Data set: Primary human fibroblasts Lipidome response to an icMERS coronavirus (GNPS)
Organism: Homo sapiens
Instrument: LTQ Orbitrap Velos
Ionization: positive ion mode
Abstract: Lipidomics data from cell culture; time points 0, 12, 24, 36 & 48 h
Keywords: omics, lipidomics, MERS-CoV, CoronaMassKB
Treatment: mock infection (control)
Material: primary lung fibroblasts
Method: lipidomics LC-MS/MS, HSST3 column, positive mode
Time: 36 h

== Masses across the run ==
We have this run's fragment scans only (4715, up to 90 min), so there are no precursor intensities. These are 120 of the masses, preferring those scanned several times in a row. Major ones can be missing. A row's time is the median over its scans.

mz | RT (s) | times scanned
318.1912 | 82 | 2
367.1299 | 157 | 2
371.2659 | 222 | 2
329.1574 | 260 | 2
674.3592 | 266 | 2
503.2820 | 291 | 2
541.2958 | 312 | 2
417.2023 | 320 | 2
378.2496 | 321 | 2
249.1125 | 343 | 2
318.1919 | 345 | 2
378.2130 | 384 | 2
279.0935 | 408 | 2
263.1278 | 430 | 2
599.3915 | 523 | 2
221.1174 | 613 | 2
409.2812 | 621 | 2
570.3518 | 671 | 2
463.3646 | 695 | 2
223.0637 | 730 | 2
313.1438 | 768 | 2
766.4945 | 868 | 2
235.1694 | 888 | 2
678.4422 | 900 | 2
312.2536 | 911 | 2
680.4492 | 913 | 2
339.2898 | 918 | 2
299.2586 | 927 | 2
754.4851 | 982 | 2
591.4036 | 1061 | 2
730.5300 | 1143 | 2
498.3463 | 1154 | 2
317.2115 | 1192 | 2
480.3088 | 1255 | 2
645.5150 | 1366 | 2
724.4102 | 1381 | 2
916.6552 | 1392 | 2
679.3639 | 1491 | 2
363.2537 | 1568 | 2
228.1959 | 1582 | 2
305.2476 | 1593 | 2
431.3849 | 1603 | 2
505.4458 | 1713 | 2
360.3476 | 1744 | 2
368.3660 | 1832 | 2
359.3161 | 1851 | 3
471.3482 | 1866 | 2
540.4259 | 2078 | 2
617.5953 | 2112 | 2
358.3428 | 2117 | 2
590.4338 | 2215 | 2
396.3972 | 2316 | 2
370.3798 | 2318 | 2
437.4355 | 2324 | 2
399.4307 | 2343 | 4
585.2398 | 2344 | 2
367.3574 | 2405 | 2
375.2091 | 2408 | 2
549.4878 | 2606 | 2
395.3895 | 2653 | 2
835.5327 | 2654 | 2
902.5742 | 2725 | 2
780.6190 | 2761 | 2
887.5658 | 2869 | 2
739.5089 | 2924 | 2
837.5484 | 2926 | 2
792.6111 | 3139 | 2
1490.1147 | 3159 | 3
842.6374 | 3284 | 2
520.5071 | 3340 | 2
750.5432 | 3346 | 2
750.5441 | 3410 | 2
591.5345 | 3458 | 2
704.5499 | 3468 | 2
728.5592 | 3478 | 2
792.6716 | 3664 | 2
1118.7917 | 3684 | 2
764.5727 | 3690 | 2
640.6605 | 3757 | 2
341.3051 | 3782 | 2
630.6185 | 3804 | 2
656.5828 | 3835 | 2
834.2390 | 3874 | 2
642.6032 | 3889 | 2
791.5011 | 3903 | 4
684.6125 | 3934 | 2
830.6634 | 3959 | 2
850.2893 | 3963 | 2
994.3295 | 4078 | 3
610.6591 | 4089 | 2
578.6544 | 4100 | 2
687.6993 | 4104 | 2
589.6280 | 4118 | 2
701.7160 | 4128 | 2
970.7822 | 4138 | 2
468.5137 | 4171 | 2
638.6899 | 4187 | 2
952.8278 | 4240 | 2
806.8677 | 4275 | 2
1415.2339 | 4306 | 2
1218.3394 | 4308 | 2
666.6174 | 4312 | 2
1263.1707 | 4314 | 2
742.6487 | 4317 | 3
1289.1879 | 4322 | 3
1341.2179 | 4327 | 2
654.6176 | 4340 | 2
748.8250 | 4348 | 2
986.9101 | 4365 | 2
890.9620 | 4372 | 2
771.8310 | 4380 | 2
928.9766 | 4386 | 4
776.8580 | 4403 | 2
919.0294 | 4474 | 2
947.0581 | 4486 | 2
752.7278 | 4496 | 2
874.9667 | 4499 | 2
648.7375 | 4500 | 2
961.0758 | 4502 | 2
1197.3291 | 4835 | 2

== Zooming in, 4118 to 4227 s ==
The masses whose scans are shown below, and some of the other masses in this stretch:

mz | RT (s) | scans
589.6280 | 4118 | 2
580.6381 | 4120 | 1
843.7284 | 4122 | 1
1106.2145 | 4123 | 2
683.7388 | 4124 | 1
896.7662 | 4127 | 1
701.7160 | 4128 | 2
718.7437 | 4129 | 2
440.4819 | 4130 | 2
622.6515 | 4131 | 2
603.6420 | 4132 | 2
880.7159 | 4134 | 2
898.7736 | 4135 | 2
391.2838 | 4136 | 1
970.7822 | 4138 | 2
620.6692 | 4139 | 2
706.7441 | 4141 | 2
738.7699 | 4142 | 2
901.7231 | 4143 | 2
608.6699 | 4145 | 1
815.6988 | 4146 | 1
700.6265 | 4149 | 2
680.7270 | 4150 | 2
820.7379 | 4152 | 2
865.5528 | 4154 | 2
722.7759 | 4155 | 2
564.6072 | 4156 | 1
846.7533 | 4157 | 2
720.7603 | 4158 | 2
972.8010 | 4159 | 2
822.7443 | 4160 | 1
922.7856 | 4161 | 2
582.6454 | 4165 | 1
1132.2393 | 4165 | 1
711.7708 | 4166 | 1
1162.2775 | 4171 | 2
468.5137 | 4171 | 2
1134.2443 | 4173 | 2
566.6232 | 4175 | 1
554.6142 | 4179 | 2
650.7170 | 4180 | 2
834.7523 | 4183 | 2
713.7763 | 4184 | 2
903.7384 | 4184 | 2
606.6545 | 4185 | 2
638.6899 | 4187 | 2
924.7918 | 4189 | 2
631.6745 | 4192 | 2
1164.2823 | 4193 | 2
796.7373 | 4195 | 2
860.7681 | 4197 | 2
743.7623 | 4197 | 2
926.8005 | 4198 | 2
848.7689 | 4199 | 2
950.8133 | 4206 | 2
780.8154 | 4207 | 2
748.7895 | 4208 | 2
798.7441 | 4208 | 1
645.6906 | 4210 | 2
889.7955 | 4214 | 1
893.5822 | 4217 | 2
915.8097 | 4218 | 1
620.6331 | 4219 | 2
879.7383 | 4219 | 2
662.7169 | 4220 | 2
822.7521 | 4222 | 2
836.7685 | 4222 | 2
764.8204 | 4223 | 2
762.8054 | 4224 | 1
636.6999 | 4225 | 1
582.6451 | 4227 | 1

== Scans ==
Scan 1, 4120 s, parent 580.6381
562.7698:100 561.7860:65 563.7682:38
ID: Composition C39H82NO+; not identified further. A better scan would help confirm this.

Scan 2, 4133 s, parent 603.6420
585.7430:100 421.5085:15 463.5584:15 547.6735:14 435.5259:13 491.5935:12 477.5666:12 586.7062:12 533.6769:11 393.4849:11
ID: Ion formula probably C42H83O+. A better scan would help confirm this.

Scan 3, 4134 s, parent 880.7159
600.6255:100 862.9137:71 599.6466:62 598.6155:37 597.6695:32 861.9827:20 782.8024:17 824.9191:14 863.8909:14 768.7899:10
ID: Composition C52H99NO7P+; not identified further. A better scan would help confirm this.

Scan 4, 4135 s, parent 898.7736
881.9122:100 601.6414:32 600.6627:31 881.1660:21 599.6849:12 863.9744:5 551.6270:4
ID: Composition C57H102NO6+; not identified further. What was isolated is the M+2 isotope of that ion.

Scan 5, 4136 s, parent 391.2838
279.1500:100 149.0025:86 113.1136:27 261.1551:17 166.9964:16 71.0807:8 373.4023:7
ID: Reads as siloxane background ion. A better scan would help confirm this. Estimated probability 0.93.

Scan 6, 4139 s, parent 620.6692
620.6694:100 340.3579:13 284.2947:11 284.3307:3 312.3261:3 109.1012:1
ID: Ion formula probably C42H86NO+. Estimated probability 0.67.
Assigned peaks: m/z 109.1012 C8H13+; m/z 284.2947 C18H38NO+; m/z 284.3307 C19H42N+; m/z 312.3261 C20H42NO+; m/z 340.3579 C22H46NO+; m/z 620.6694 precursor

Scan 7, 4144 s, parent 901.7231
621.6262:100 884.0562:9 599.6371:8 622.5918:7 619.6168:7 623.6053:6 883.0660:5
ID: Composition C57H98NaO6+; not identified further. A better scan would help confirm this.

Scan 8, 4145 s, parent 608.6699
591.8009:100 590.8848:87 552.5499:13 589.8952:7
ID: Ion formula probably C41H86NO+.

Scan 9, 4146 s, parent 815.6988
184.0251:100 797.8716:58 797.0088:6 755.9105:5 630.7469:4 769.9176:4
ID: Tentatively the lipid SM 42:1;O2 (C47H95N2O6P, [M+H]+). Estimated probability 0.51.

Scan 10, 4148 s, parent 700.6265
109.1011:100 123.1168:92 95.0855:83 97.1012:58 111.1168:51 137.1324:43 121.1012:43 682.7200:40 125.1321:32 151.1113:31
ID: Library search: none. Ranked ion formulas (unconfirmed): C45H82NO4+, score 0.26. By mass alone: 137.1324 C10H17+, 125.1321 C9H17+, 123.1168 C9H15+, 121.1012 C9H13+, 111.1168 C8H15+, 109.1011 C8H13+, 97.1012 C7H13+, 95.0855 C7H11+.

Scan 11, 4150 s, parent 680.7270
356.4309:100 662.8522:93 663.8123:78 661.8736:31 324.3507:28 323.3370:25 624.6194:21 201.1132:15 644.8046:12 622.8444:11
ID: Reads as inorganic or metal-containing ion. A better scan would help confirm this. Estimated probability 0.66.

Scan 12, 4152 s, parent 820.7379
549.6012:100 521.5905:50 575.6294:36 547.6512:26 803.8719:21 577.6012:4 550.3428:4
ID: Composition C51H98NO6+; not identified further. A better scan would help confirm this.

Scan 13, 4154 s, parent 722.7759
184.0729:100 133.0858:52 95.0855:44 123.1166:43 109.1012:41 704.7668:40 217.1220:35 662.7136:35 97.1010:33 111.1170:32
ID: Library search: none. Formula: undetermined. Losses from the precursor: H2O to 704.7668. By mass alone: 123.1166 C9H15+, 111.1170 C8H15+, 109.1012 C8H13+, 97.1010 C7H13+, 95.0855 C7H11+.

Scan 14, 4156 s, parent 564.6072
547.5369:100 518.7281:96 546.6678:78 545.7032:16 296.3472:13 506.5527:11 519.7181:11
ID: Ion formula probably C38H78NO+. A better scan would help confirm this.

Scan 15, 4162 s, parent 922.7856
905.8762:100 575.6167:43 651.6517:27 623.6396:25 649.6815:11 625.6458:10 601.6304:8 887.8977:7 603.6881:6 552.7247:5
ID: Ion formula probably C59H104NO6+.

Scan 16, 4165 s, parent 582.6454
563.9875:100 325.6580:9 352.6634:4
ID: Reads as inorganic or metal-containing ion. Estimated probability 0.65.

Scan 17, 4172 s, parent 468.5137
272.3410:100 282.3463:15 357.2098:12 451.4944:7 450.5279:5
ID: Composition C31H66NO+; not identified further. A better scan would help confirm this. Some main peaks are unassigned, so the spectrum may be mixed.

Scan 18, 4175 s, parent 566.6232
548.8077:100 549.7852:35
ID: Composition C38H80NO+; not identified further. A better scan would help confirm this.

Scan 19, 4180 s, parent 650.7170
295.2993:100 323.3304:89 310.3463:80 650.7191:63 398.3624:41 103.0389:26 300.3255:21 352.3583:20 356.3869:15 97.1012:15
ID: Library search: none. Ranked ion formulas (unconfirmed): C44H92NO+, score 0.23. By mass alone: 103.0389 C4H7O3+, 97.1012 C7H13+.

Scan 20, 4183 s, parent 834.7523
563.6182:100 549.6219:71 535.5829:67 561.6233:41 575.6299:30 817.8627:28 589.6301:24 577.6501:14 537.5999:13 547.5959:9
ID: Composition C52H100NO6+; not identified further. Estimated probability 0.93. Class: Glycerolipids. A better scan would help confirm this.
Assigned peaks: m/z 535.5829 C37H75O+; m/z 537.5999 C37H77O+; m/z 589.6301 C41H81O+

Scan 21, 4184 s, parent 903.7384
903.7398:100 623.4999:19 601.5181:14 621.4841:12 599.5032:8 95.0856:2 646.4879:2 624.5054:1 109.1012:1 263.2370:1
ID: Ion C57H100NaO6+, likely [M+Na]+ of C57H100O6; structure open. Estimated probability 0.95. Class: Glycerolipids.
Assigned peaks: m/z 95.0856 C7H11+; m/z 109.1012 C8H13+; m/z 263.2370 C18H31O+; m/z 903.7398 precursor

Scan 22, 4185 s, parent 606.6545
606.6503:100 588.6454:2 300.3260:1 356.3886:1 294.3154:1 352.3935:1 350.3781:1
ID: The ion is best explained as C41H84NO+.
Assigned peaks: m/z 294.3154 C20H40N+; m/z 300.3260 C19H42NO+; m/z 350.3781 C24H48N+; m/z 352.3935 C24H50N+; m/z 356.3886 C23H50NO+; m/z 588.6454 C41H82N+; m/z 606.6503 precursor

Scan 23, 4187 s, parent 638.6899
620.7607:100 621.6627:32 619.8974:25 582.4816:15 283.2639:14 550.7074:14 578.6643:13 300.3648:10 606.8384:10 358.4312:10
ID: Reads as inorganic or metal-containing ion. Estimated probability 0.65.

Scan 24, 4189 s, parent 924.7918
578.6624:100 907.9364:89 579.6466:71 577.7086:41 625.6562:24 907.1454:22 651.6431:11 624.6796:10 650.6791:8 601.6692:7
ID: Ion formula probably C59H104NO6+. What was isolated is the M+2 isotope of that ion.

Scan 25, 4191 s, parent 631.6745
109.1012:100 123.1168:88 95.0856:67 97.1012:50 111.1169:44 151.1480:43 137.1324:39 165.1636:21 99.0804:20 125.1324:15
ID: Ion formula probably C44H87O+. Estimated probability 0.59.
Assigned peaks: m/z 95.0856 C7H11+; m/z 97.1012 C7H13+; m/z 99.0804 C6H11O+; m/z 109.1012 C8H13+; m/z 111.1169 C8H15+; m/z 123.1168 C9H15+; m/z 125.1324 C9H17+; m/z 137.1324 C10H17+; m/z 151.1480 C11H19+; m/z 165.1636 C12H21+

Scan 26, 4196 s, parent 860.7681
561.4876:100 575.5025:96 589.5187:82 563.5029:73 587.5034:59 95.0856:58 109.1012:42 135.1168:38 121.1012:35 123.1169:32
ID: triacylglycerol; TG 51:3; C54H98O6; [M+NH4]+.
Assigned peaks: m/z 95.0856 C7H11+; m/z 109.1012 C8H13+; m/z 121.1012 C9H13+; m/z 123.1169 C9H15+; m/z 135.1168 C10H15+; m/z 561.4876 C36H65O4+; m/z 563.5029 C36H67O4+; m/z 575.5025 C37H67O4+; m/z 587.5034 C38H67O4+; m/z 589.5187 C38H69O4+

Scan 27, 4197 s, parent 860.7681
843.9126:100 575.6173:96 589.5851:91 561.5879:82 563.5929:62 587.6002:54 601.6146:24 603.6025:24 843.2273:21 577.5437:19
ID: Ion formula probably C54H102NO6+. A better scan would help confirm this.

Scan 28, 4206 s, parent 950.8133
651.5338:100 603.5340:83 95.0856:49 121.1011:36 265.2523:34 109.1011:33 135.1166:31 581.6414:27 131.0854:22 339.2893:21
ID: Level 3: TG 58:7 | C61H104O6 | [M+NH4]+.
Assigned peaks: m/z 95.0856 C7H11+; m/z 109.1011 C8H13+; m/z 121.1011 C9H13+; m/z 131.0854 C10H11+; m/z 135.1166 C10H15+; m/z 265.2523 C18H33O+; m/z 339.2893 C21H39O3+; m/z 603.5340 C39H71O4+; m/z 651.5338 C43H71O4+

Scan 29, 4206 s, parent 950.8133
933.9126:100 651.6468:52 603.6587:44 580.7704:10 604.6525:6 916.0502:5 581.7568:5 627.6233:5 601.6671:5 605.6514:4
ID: Ion formula probably C61H108NO6+. A better scan would help confirm this. Some main peaks are unassigned, so the spectrum may be mixed.

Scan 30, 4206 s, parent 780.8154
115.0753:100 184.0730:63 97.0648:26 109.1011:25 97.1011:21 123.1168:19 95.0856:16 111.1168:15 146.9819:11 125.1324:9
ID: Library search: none. Formula: undetermined. By mass alone: 125.1324 C9H17+, 123.1168 C9H15+, 111.1168 C8H15+, 109.1011 C8H13+, 97.1011 C7H13+, 95.0856 C7H11+.

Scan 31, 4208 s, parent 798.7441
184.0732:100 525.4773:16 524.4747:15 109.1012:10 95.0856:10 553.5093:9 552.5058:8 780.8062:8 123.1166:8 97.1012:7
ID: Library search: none. Formula: undetermined. By mass alone: 123.1166 C9H15+, 109.1012 C8H13+, 97.1012 C7H13+, 95.0856 C7H11+.

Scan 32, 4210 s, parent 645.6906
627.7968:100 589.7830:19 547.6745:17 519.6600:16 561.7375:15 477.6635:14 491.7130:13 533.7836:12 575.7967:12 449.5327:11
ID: Reads as inorganic or metal-containing ion. Estimated probability 0.65.

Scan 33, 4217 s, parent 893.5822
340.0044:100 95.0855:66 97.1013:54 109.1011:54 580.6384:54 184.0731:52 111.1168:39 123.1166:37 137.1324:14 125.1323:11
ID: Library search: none. Formula: undetermined. By mass alone: 137.1324 C10H17+, 125.1323 C9H17+, 123.1166 C9H15+, 111.1168 C8H15+, 109.1011 C8H13+, 97.1013 C7H13+, 95.0855 C7H11+.

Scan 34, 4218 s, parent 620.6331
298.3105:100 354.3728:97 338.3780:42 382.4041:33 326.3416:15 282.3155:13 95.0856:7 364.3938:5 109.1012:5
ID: Composition C41H82NO2+; not identified further. Estimated probability 0.97.
Assigned peaks: m/z 95.0856 C7H11+; m/z 109.1012 C8H13+; m/z 282.3155 C19H40N+; m/z 298.3105 C19H40NO+; m/z 326.3416 C21H44NO+; m/z 338.3780 C23H48N+; m/z 354.3728 C23H48NO+; m/z 364.3938 C25H50N+; m/z 382.4041 C25H52NO+

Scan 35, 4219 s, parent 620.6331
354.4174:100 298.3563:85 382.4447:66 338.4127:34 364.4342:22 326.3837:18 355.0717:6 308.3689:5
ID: Composition C41H82NO2+; not identified further. A better scan would help confirm this. Some main peaks are unassigned, so the spectrum may be mixed.

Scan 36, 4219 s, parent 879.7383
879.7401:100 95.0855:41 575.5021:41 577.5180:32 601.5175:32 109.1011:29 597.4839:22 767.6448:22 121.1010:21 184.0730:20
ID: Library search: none. Formula: undetermined. By mass alone: 121.1010 C9H13+, 109.1011 C8H13+, 95.0855 C7H11+.

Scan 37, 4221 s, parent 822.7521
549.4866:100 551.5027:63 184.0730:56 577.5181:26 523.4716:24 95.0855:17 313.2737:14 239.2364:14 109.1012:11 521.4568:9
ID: Lipid: TG 48:1 (C51H96O6, [M+NH4]+). Sum composition; the individual chains are not resolved.
Assigned peaks: m/z 95.0855 C7H11+; m/z 109.1012 C8H13+; m/z 239.2364 C16H31O+; m/z 313.2737 C19H37O3+; m/z 521.4568 C33H61O4+; m/z 523.4716 C33H63O4+; m/z 549.4866 C35H65O4+; m/z 551.5027 C35H67O4+; m/z 577.5181 C37H69O4+

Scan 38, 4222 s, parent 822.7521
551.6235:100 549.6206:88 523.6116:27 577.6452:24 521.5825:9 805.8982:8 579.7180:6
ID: Composition C51H100NO6+; not identified further. A better scan would help confirm this.

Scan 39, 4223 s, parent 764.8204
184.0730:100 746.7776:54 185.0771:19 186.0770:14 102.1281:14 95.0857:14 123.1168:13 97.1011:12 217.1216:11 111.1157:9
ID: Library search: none. Formula: undetermined. By mass alone: 123.1168 C9H15+, 102.1281 C6H16N+, 97.1011 C7H13+, 95.0857 C7H11+.

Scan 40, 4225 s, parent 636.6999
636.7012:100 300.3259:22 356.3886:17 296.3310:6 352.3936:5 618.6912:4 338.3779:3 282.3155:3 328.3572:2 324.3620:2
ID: Ion formula probably C43H90NO+. Estimated probability 0.66.
Assigned peaks: m/z 282.3155 C19H40N+; m/z 296.3310 C20H42N+; m/z 300.3259 C19H42NO+; m/z 324.3620 C22H46N+; m/z 328.3572 C21H46NO+; m/z 338.3779 C23H48N+; m/z 352.3936 C24H50N+; m/z 356.3886 C23H50NO+; m/z 618.6912 C43H88N+; m/z 636.7012 precursor

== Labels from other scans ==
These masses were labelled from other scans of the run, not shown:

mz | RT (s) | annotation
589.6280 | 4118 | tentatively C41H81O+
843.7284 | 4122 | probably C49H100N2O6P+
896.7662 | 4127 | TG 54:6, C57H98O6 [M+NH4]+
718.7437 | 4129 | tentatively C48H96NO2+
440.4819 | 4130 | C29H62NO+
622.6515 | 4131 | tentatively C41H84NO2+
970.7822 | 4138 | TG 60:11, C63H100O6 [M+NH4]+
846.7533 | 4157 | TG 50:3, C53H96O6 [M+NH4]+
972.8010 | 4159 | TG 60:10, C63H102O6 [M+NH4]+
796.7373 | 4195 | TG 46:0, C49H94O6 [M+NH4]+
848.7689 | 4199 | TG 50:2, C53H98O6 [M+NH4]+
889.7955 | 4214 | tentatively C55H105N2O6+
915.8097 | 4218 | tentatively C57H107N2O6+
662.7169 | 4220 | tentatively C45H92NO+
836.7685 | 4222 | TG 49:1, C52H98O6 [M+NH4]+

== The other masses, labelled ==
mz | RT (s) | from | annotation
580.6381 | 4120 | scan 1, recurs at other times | probably C39H82NO+ (perhaps background, or a peak's tail)
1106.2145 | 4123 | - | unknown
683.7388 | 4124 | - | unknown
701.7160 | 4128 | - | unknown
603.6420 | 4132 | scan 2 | tentatively C42H83O+
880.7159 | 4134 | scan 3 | probably C52H99NO7P+
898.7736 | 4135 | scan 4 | perhaps an isotope peak of C57H102NO6+
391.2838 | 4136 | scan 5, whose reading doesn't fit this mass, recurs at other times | unknown (perhaps background, or a peak's tail)
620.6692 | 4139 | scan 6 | tentatively C42H86NO+
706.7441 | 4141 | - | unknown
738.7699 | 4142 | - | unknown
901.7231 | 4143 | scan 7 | probably C57H98NaO6+
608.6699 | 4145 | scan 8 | tentatively C41H86NO+
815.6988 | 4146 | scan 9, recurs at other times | tentatively SM 42:1;O2, C47H95N2O6P [M+H]+ (perhaps background, or a peak's tail)
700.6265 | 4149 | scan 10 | unknown
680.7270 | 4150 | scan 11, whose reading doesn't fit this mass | unknown
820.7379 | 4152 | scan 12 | probably C51H98NO6+
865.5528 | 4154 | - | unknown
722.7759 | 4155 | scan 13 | unknown
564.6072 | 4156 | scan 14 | tentatively C38H78NO+
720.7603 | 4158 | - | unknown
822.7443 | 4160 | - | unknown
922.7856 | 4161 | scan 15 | tentatively C59H104NO6+
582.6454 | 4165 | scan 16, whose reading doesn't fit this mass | unknown
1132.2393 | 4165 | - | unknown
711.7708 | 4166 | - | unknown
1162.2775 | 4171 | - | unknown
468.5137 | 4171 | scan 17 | probably C31H66NO+ (the spectrum may be mixed)
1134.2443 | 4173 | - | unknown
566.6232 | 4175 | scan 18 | probably C38H80NO+
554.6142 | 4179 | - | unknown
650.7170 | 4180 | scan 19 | unknown
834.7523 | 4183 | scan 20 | probably C52H100NO6+
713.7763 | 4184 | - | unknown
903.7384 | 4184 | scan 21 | probably C57H100O6 [M+Na]+
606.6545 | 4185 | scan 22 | C41H84NO+
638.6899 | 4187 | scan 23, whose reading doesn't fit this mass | unknown
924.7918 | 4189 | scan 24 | perhaps an isotope peak of C59H104NO6+
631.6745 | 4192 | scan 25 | tentatively C44H87O+
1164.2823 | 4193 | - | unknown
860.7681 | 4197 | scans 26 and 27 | TG 51:3, C54H98O6 [M+NH4]+
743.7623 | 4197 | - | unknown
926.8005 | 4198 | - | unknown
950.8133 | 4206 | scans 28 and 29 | TG 58:7, C61H104O6 [M+NH4]+
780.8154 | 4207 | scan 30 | unknown
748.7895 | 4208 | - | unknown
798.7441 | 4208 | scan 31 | unknown
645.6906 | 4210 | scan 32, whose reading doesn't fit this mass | unknown
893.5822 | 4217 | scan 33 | unknown
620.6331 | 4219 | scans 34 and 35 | C41H82NO2+
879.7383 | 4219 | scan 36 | unknown
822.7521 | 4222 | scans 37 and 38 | TG 48:1, C51H96O6 [M+NH4]+
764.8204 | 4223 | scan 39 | unknown
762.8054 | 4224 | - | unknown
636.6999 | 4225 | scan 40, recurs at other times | tentatively C43H90NO+ (perhaps background, or a peak's tail)
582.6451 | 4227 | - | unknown